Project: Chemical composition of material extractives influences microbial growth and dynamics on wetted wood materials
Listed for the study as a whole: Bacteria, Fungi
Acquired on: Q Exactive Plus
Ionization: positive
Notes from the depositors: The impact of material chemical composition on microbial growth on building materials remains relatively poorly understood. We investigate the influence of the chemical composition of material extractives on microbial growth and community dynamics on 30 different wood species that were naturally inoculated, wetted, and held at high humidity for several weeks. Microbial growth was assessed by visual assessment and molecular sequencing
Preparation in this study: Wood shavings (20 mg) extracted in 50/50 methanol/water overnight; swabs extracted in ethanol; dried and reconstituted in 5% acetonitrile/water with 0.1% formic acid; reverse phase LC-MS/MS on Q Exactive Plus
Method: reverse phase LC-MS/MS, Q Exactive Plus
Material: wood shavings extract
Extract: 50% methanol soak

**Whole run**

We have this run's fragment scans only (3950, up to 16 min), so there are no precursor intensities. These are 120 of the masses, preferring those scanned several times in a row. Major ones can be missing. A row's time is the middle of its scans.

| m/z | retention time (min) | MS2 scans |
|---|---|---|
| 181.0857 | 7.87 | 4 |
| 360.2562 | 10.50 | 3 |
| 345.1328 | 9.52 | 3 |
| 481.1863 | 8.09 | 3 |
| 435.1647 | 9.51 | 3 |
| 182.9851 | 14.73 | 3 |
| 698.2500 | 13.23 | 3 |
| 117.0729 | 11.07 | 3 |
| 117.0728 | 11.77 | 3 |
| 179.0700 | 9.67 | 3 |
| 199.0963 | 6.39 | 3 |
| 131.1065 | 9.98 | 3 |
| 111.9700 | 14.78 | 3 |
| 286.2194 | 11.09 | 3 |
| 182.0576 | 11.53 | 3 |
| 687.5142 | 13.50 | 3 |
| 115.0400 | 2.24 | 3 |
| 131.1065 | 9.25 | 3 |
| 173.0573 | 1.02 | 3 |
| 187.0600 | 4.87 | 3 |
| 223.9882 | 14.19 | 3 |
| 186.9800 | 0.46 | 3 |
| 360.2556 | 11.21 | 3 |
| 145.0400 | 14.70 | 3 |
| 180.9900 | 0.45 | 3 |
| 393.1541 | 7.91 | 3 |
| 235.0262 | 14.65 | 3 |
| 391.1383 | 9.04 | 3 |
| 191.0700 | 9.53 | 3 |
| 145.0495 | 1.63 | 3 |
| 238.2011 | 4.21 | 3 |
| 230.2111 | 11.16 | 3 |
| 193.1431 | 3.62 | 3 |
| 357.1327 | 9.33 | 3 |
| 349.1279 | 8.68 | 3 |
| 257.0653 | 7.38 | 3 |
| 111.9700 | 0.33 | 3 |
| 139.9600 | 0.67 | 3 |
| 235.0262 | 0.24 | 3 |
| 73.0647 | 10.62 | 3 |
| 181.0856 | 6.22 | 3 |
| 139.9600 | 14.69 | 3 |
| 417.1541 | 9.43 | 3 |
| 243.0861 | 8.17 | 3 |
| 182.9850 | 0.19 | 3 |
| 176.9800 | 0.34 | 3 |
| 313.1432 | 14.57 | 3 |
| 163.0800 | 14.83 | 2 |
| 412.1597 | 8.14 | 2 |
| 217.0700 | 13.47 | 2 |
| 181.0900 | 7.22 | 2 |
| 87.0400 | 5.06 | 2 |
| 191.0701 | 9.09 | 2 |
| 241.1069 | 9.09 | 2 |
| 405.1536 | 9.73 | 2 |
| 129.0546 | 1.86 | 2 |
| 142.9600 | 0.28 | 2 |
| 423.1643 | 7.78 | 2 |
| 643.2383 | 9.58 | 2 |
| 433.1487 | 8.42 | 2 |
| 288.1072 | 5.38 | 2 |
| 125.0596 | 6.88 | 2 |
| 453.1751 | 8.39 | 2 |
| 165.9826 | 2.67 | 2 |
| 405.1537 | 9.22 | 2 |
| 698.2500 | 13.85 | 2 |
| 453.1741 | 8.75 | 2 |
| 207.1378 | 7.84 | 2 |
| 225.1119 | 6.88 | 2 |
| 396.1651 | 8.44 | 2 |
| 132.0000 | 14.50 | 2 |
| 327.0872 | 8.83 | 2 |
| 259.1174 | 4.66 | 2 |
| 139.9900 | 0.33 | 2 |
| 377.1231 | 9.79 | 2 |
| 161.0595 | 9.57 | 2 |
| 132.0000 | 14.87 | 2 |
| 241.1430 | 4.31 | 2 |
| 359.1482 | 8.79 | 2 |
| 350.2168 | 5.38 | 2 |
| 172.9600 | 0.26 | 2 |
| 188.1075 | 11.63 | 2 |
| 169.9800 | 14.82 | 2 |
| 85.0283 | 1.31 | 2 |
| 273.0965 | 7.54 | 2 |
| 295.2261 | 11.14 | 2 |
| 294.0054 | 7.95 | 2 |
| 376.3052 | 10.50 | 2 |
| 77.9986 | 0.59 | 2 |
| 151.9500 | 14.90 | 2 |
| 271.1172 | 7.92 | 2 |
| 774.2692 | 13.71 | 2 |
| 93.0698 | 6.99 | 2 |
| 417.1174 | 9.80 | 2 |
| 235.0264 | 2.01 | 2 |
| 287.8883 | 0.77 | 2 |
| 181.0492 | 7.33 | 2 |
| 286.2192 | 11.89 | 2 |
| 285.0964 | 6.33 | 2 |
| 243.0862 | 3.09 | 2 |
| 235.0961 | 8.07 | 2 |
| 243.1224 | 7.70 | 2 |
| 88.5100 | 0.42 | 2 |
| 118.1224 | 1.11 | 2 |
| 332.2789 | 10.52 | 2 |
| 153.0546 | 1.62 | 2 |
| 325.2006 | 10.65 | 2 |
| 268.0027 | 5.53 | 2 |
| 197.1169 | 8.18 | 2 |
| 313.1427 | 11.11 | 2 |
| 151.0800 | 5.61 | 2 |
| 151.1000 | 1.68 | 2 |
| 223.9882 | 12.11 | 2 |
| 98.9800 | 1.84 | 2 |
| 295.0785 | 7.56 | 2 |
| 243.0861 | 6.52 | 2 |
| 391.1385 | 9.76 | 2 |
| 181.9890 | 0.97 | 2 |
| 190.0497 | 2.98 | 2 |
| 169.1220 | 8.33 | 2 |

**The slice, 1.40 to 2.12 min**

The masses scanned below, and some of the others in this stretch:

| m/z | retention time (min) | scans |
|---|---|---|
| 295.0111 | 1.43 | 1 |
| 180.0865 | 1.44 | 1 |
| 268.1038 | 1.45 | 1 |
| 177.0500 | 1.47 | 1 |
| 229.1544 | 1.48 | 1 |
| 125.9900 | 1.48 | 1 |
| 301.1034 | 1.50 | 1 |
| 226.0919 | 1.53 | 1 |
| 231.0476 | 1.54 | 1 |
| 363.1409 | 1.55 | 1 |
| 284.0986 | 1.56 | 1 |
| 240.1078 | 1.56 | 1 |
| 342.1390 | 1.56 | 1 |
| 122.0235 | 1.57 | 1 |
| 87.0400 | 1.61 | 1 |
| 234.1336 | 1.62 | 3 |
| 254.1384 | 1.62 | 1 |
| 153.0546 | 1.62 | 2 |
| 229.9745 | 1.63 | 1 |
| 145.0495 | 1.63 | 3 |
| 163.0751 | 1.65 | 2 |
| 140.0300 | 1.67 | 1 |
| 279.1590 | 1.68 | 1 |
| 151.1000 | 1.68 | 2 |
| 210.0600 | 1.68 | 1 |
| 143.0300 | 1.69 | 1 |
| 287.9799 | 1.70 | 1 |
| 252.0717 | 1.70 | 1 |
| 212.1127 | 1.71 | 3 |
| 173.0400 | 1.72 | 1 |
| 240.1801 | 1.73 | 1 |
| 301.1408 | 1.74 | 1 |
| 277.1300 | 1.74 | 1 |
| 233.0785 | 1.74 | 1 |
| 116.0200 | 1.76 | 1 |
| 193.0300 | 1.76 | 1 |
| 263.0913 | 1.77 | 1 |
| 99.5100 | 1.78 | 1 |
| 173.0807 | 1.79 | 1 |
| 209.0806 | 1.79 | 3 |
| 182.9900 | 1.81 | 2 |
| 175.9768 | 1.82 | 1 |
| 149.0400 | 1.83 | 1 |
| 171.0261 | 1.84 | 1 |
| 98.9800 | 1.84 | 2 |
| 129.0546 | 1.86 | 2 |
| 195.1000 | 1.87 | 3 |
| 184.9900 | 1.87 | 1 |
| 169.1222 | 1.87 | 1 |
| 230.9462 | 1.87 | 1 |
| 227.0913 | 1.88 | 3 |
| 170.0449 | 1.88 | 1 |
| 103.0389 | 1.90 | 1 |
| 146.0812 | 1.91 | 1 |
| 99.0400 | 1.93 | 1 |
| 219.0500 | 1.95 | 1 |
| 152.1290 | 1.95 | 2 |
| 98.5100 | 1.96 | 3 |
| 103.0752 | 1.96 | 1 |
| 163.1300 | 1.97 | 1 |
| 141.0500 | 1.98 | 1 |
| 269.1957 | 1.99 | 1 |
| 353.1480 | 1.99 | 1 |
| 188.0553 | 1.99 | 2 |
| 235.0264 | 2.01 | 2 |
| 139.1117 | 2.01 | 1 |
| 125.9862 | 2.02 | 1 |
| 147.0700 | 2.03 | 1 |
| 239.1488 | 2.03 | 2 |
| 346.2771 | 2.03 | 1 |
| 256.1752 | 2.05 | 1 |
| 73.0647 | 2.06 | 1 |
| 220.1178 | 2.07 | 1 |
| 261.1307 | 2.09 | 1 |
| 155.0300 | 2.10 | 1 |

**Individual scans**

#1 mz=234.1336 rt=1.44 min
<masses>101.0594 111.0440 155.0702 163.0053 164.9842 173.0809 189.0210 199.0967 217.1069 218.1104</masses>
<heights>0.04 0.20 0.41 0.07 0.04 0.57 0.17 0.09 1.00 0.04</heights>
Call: The ion is C10H20NO5+. Confidence 1.00.
Annotated peaks:
217.1069 C10H17O5+
199.0967 C10H15O4+
173.0809 C8H13O4+
155.0702 C8H11O3+
111.0440 C6H7O2+

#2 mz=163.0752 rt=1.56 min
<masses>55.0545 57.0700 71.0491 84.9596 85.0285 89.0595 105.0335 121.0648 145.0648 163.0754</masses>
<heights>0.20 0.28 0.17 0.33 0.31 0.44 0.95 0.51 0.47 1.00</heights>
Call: The ion is C10H11O2+. Confidence 1.00.
Annotated peaks:
163.0754 C10H11O2+ precursor
145.0648 C10H9O+
121.0648 C8H9O+
105.0335 C7H5O+
85.0285 C4H5O2+
71.0491 C4H7O+
55.0545 C4H7+

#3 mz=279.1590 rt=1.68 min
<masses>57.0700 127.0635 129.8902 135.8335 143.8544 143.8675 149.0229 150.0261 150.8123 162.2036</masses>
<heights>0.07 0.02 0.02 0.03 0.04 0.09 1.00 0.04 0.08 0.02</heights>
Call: Ion C16H23O4+, likely [M+H]+ of C16H22O4; structure open. Confidence 0.91. Class: Benzene and substituted derivatives.
Annotated peaks:
149.0229 C8H5O3+
57.0700 C4H9+

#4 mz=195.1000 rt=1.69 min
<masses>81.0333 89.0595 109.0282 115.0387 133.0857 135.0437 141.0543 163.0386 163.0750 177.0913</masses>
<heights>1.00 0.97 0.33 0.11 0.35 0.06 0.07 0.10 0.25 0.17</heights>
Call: The ion is C11H15O3+. Confidence 1.00.
Annotated peaks:
177.0913 C11H13O2+
163.0750 C10H11O2+
141.0543 C7H9O3+
135.0437 C8H7O2+
115.0387 C5H7O3+
109.0282 C6H5O2+
81.0333 C5H5O+

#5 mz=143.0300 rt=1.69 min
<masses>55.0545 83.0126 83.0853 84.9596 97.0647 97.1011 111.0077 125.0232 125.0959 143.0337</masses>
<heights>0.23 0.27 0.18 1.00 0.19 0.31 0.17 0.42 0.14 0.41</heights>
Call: Unassigned.

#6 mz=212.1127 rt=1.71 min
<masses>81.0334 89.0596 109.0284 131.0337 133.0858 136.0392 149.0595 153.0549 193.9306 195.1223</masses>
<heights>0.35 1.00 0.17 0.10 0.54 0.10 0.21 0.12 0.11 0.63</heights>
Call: Likely Quebrachitol, COC1C(O)C(O)C(O)C(O)C1O or a close isomer (C7H14O6, [M+NH4]+). Confidence 0.70.
Annotated peaks:
133.0858 C6H13O3+
131.0337 C5H7O4+
109.0284 C6H5O2+
89.0596 C4H9O2+
81.0334 C5H5O+
Structure candidates for C7H14O6 [M+NH4]+, most likely first:
0.39 Quebrachitol, COC1C(O)C(O)C(O)C(O)C1O
0.61 not listed

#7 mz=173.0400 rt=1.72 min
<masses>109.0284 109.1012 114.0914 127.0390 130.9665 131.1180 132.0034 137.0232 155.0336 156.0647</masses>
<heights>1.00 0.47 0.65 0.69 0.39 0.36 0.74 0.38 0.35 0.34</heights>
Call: Unassigned.

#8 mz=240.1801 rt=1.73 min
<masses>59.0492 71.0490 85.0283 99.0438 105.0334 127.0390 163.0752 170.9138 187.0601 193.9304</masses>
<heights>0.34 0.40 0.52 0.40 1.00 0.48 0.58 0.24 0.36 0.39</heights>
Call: The ion is C10H26NO5+. A better scan would help confirm this.

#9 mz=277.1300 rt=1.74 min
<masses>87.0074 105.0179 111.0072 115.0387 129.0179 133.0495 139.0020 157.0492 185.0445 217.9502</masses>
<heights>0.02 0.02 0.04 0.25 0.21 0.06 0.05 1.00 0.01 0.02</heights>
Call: Neutral formula C12H20O7 ([M+H]+); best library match Triethyl citrate, SMILES CCOC(=O)CC(O)(CC(=O)OCC)C(=O)OCC.
Annotated peaks:
157.0492 C7H9O4+
133.0495 C5H9O4+
129.0179 C5H5O4+
115.0387 C5H7O3+
111.0072 C5H3O3+
105.0179 C3H5O4+
87.0074 C3H3O3+

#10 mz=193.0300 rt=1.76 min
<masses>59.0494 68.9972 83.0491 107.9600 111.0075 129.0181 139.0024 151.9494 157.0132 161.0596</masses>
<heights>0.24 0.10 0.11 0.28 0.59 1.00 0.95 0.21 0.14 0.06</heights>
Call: Low-mass fragments fit 59.0494 C3H7O+.

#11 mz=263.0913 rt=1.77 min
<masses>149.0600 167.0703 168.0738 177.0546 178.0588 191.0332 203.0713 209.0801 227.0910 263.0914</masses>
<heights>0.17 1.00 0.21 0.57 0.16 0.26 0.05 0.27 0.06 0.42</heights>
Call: Best ion formula, uncertain: C14H15O5+. Confidence 0.68.
Annotated peaks:
263.0914 C14H15O5+ precursor
209.0801 C11H13O4+
203.0713 C12H11O3+
191.0332 C10H7O4+
177.0546 C10H9O3+
167.0703 C9H11O3+
149.0600 C9H9O2+

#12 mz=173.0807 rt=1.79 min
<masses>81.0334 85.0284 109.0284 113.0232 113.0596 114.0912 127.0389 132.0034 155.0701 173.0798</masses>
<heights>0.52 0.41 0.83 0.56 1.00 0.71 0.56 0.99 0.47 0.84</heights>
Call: The ion is C8H13O4+. Confidence 0.98.
Annotated peaks:
173.0798 C8H13O4+ precursor
155.0701 C8H11O3+
127.0389 C6H7O3+
113.0596 C6H9O2+
113.0232 C5H5O3+
109.0284 C6H5O2+
85.0284 C4H5O2+
81.0334 C5H5O+

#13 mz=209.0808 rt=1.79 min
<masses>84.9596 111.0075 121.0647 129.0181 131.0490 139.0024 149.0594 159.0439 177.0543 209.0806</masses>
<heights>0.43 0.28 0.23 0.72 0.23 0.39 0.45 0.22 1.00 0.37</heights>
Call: The ion is C11H13O4+. Confidence 1.00.
Annotated peaks:
209.0806 C11H13O4+ precursor
177.0543 C10H9O3+
159.0439 C10H7O2+
149.0594 C9H9O2+
131.0490 C9H7O+
129.0181 C5H5O4+
121.0647 C8H9O+
111.0075 C5H3O3+

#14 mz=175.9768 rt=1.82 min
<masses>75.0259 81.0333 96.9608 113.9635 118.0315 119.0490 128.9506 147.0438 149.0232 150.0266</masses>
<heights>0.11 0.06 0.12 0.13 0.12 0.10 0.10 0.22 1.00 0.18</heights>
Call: Reads as inorganic or metal-containing ion. Confidence 0.80.

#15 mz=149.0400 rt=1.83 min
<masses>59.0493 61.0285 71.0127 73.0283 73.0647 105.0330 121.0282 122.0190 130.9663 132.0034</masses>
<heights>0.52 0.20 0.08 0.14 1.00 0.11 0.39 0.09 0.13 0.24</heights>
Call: Low-mass fragments fit 61.0285 C2H5O2+, 59.0493 C3H7O+.

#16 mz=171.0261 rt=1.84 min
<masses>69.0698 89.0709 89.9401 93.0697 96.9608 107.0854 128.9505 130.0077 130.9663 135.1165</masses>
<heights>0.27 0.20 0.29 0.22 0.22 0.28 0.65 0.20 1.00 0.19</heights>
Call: Best ion formula, uncertain: C5H8NaO5+. This ion alone may not settle the call. Much of the strong signal is not assigned to this ion.

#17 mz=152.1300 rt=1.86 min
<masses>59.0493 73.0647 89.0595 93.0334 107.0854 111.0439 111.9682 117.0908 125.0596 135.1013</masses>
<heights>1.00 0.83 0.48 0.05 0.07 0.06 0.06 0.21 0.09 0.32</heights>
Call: Low-mass fragments fit 107.0854 C8H11+.

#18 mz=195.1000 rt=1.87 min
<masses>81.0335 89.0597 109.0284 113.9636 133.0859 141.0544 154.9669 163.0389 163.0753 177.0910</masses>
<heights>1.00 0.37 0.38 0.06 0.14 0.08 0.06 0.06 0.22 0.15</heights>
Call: The ion is C11H15O3+. Confidence 1.00.
Annotated peaks:
177.0910 C11H13O2+
163.0753 C10H11O2+
141.0544 C7H9O3+
109.0284 C6H5O2+
81.0335 C5H5O+

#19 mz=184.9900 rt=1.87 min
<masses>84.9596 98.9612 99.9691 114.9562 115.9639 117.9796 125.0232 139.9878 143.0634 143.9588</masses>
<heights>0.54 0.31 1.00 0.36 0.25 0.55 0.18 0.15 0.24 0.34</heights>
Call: Reads as inorganic or metal-containing ion. Confidence 0.80.

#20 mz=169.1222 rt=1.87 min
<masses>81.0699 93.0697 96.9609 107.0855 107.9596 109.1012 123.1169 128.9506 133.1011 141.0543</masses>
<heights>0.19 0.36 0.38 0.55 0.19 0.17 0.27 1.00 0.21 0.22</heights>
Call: Ion C10H17O2+, likely [M+H]+ of C10H16O2; structure open.

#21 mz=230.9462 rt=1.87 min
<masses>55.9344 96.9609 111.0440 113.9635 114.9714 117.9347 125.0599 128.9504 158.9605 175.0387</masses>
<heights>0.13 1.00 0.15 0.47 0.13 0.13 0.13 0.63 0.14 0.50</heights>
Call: Unknown.

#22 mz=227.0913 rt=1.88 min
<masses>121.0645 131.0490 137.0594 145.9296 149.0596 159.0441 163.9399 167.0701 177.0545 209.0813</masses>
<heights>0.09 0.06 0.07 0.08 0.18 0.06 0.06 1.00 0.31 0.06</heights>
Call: Ion C11H15O5+, likely [M+H]+ of C11H14O5; structure open. Confidence 0.97.
Annotated peaks:
209.0813 C11H13O4+
177.0545 C10H9O3+
167.0701 C9H11O3+
159.0441 C10H7O2+
149.0596 C9H9O2+
137.0594 C8H9O2+
131.0490 C9H7O+
121.0645 C8H9O+

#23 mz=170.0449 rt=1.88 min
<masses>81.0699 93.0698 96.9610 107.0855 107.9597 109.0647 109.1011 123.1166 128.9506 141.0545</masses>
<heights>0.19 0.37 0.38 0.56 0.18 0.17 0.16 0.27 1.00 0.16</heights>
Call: Best ion formula, uncertain: C7H8NO4+. Much of the strong signal is not assigned to this ion.

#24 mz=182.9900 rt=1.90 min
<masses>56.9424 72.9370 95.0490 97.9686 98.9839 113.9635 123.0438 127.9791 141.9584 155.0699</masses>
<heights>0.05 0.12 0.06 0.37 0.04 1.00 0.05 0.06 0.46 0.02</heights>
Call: Reads as inorganic or metal-containing ion. Confidence 0.80.

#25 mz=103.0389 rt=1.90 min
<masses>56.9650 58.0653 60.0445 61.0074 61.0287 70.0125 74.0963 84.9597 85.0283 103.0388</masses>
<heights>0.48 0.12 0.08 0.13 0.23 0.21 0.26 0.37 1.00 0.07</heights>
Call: Ion C4H7O3+, likely [M+H]+ of C4H6O3; structure open.

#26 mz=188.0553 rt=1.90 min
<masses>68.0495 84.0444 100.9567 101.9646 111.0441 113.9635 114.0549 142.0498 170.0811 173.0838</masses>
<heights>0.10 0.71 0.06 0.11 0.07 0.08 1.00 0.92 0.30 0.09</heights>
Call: The ion is C7H10NO5+. Confidence 0.99.
Annotated peaks:
142.0498 C6H8NO3+
114.0549 C5H8NO2+
111.0441 C6H7O2+
84.0444 C4H6NO+
68.0495 C4H6N+

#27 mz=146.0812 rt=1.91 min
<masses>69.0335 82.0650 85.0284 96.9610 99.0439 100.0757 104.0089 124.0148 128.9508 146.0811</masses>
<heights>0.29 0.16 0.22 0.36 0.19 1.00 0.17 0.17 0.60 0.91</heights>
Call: Ion C6H12NO3+, likely [M+H]+ of C6H11NO3; structure open. Confidence 0.91. Class: Carboxylic acids and derivatives.
Annotated peaks:
146.0811 C6H12NO3+ precursor
100.0757 C5H10NO+
99.0439 C5H7O2+
85.0284 C4H5O2+
82.0650 C5H8N+
69.0335 C4H5O+

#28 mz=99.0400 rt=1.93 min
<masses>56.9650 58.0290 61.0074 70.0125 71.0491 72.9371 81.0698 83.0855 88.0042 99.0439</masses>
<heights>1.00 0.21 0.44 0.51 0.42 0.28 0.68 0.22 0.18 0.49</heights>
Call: Not annotated.

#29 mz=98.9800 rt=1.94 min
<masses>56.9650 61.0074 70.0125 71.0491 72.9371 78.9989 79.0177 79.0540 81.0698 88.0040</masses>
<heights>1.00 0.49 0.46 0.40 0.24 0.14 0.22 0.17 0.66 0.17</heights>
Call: Unknown.

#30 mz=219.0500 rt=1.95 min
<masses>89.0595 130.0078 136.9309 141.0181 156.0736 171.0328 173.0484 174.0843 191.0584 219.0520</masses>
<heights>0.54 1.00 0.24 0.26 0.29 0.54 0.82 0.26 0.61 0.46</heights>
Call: Best ion formula, uncertain: C8H11O7+. This ion alone may not settle the call.

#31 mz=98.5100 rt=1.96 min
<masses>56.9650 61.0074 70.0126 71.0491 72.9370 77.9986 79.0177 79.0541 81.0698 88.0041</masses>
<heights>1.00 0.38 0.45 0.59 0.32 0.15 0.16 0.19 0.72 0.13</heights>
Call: Unassigned.

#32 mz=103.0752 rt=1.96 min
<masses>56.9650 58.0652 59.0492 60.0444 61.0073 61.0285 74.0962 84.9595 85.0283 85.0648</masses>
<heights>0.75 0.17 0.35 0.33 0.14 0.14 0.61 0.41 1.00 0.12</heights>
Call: Best ion formula, uncertain: C5H11O2+.

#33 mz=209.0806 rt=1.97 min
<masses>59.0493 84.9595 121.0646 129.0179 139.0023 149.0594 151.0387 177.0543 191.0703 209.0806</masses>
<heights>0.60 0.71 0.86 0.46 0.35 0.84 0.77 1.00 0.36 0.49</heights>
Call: The ion is C11H13O4+. Confidence 1.00.
Annotated peaks:
209.0806 C11H13O4+ precursor
191.0703 C11H11O3+
177.0543 C10H9O3+
151.0387 C8H7O3+
149.0594 C9H9O2+
129.0179 C5H5O4+
121.0646 C8H9O+
59.0493 C3H7O+

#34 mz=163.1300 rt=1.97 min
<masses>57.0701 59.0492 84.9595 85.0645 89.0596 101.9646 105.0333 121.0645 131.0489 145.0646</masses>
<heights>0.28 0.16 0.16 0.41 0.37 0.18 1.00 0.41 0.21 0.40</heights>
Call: Low-mass fragments fit 89.0596 C4H9O2+. Often a marker: 89.0596 (polyethylene glycol unit); isomers are possible.

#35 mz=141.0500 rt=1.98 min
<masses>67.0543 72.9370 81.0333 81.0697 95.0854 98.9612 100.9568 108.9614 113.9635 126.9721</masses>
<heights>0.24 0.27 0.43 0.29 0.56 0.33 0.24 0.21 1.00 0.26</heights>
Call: Low-mass fragments fit 67.0543 C5H7+.

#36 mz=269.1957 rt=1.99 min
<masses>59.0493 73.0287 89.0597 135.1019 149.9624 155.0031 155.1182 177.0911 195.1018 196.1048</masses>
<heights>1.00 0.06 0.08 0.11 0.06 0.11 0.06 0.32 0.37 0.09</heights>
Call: Tentatively Diglyme, COCCOCCOC (C6H14O3, [2M+H]+). Confidence 0.66. Class: Organooxygen compounds. This ion alone may not settle the call.
Annotated peaks:
135.1019 C6H15O3+
89.0597 C4H9O2+
73.0287 C3H5O2+
59.0493 C3H7O+

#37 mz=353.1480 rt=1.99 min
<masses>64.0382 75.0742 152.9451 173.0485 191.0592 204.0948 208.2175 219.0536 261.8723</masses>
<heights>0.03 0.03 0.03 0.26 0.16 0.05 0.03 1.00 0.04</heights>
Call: Tentatively Phenylalanine, NC(Cc1ccccc1)C(=O)O (C9H11NO2, [2M+Na]+). This ion alone may not settle the call. Confidence 0.54.
Annotated peaks:
219.0536 C12H8N2NaO+

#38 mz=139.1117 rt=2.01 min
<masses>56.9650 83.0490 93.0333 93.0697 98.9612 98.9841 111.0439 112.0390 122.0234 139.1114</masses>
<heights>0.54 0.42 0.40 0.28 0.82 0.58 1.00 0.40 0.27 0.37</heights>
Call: The ion is C9H15O+. Much of the strong signal is not assigned to this ion.

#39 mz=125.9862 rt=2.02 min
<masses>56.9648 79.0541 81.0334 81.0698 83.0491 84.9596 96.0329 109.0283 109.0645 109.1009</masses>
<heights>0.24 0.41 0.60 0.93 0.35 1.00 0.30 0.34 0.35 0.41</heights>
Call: Unassigned.

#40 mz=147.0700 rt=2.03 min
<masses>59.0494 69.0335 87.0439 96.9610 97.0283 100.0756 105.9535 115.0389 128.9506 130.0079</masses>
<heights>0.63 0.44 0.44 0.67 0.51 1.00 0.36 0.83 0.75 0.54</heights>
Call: No confident match or formula.

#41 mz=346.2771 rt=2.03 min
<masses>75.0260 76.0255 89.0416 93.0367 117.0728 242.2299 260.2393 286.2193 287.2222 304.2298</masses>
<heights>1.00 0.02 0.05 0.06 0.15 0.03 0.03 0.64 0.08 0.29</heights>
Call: Ranked ion formulas (unconfirmed): C19H40NO2S+, score 0.19. Neutral losses: C3H6 to 304.2298.

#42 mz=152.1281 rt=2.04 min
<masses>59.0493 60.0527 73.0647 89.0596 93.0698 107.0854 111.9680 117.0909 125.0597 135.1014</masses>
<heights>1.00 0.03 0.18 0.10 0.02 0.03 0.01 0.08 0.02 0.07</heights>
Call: Ion C6H18NO3+, likely [M+NH4]+ of C6H14O3; structure open. Confidence 0.97. Class: Organooxygen compounds.
Annotated peaks:
135.1014 C6H15O3+
117.0909 C6H13O2+
89.0596 C4H9O2+
73.0647 C4H9O+
59.0493 C3H7O+

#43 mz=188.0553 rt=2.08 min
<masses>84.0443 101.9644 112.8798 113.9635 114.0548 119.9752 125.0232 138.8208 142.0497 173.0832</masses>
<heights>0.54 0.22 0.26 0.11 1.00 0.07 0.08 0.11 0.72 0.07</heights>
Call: The ion is C7H10NO5+. Confidence 0.99.
Annotated peaks:
142.0497 C6H8NO3+
125.0232 C6H5O3+
114.0548 C5H8NO2+
84.0443 C4H6NO+

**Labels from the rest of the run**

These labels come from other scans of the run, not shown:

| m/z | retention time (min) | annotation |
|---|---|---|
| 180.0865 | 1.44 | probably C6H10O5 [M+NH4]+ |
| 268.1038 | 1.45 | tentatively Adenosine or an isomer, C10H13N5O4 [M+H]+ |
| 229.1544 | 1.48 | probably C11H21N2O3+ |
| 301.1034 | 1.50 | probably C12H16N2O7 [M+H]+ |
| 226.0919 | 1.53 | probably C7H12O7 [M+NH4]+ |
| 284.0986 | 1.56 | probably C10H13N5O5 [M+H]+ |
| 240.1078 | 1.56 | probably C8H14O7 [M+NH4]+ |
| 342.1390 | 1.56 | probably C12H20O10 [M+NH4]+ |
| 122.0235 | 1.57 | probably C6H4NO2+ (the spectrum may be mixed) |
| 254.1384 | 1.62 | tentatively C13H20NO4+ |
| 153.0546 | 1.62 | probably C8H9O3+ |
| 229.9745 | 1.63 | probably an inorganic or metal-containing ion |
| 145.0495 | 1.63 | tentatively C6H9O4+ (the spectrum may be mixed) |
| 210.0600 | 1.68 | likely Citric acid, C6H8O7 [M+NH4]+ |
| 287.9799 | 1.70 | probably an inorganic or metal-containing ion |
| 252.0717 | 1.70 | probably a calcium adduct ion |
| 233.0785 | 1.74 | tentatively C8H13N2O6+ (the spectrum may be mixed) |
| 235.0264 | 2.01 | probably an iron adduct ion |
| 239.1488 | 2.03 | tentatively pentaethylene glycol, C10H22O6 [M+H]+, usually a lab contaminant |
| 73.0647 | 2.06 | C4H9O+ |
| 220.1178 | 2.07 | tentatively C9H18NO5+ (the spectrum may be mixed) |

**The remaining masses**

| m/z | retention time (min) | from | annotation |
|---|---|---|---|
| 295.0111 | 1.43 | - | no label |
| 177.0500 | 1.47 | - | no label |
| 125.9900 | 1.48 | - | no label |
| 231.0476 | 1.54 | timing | probably [M+Na]+ of the molecule that gives 226.0919 (C7H12O7) |
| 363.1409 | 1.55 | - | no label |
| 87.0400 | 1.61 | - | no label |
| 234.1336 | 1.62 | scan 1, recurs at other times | C10H20NO5+ (perhaps background, or a peak's tail) |
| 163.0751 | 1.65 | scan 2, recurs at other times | C10H11O2+ (perhaps background, or a peak's tail) |
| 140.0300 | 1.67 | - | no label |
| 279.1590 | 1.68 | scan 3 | probably C16H22O4 [M+H]+ |
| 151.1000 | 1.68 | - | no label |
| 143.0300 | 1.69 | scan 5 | no label |
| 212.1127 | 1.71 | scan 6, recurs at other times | likely Quebrachitol or an isomer, C7H14O6 [M+NH4]+ (perhaps background, or a peak's tail) |
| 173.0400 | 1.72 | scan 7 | no label |
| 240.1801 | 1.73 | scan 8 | probably C10H26NO5+ |
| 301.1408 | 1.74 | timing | probably [M+Na]+ of the molecule that gives 279.1590 (C16H22O4) |
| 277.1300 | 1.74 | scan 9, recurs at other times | putatively Triethyl citrate, C12H20O7 [M+H]+, usually a lab contaminant (perhaps background, or a peak's tail) |
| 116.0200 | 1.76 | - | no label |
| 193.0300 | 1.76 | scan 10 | no label |
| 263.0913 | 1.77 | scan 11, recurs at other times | tentatively C14H15O5+ (perhaps background, or a peak's tail) |
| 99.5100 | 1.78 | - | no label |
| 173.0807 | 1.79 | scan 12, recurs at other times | C8H13O4+ (perhaps background, or a peak's tail) |
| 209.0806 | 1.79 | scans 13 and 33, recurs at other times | C11H13O4+ (perhaps background, or a peak's tail) |
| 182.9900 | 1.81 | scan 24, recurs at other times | probably an inorganic or metal-containing ion (perhaps background, or a peak's tail) |
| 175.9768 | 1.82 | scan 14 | probably an inorganic or metal-containing ion |
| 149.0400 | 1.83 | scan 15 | no label |
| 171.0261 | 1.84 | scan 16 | tentatively C5H8NaO5+ (the spectrum may be mixed) |
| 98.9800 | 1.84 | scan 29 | no label |
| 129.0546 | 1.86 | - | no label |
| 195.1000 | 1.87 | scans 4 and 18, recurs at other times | C11H15O3+ (perhaps background, or a peak's tail) |
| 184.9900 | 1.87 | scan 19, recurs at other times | probably an inorganic or metal-containing ion (perhaps background, or a peak's tail) |
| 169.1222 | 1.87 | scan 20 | probably C10H16O2 [M+H]+ |
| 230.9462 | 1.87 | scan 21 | no label |
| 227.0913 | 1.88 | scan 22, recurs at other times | probably C11H14O5 [M+H]+ (perhaps background, or a peak's tail) |
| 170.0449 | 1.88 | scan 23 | tentatively C7H8NO4+ (the spectrum may be mixed) |
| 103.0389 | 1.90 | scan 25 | probably C4H6O3 [M+H]+ |
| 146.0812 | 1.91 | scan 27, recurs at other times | probably C6H11NO3 [M+H]+ (perhaps background, or a peak's tail) |
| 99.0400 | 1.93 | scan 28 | no label |
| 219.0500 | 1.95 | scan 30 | tentatively C8H11O7+ |
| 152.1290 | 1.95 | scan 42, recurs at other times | probably C6H14O3 [M+NH4]+ (perhaps background, or a peak's tail) |
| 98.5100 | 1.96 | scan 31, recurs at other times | no label (perhaps background, or a peak's tail) |
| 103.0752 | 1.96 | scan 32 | tentatively C5H11O2+ |
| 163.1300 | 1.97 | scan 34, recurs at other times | no label (perhaps background, or a peak's tail) |
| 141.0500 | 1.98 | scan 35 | no label |
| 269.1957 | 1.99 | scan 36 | tentatively Diglyme, C6H14O3 [2M+H]+, usually a lab contaminant |
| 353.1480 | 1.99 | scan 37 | tentatively Phenylalanine, C9H11NO2 [2M+Na]+ |
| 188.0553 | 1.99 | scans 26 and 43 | C7H10NO5+ |
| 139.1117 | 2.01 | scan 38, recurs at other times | probably C9H15O+ (the spectrum may be mixed) (perhaps background, or a peak's tail) |
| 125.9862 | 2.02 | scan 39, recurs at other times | no label (perhaps background, or a peak's tail) |
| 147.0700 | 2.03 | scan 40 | no label |
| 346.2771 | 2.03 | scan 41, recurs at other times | no label (perhaps background, or a peak's tail) |
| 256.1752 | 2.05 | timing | probably [M+NH4]+ of the molecule that gives 239.1488 (tentatively pentaethylene glycol), usually a lab contaminant |
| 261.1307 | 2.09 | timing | probably [M+Na]+ of the molecule that gives 239.1488 (tentatively pentaethylene glycol), usually a lab contaminant |
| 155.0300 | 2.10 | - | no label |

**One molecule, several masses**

- At 1.53 min, 2 masses probably come from one molecule, C7H12O7: 226.0919 [M+NH4]+ and 231.0476 [M+Na]+.
- At 1.68 min, 2 masses probably come from one molecule, C16H22O4: 279.1590 [M+H]+ and 301.1408 [M+Na]+.
- At 2.03 min, 3 masses probably come from one molecule, tentatively pentaethylene glycol (C10H22O6), usually a lab contaminant: 239.1488 [M+H]+, 261.1307 [M+Na]+ and 256.1752 [M+NH4]+.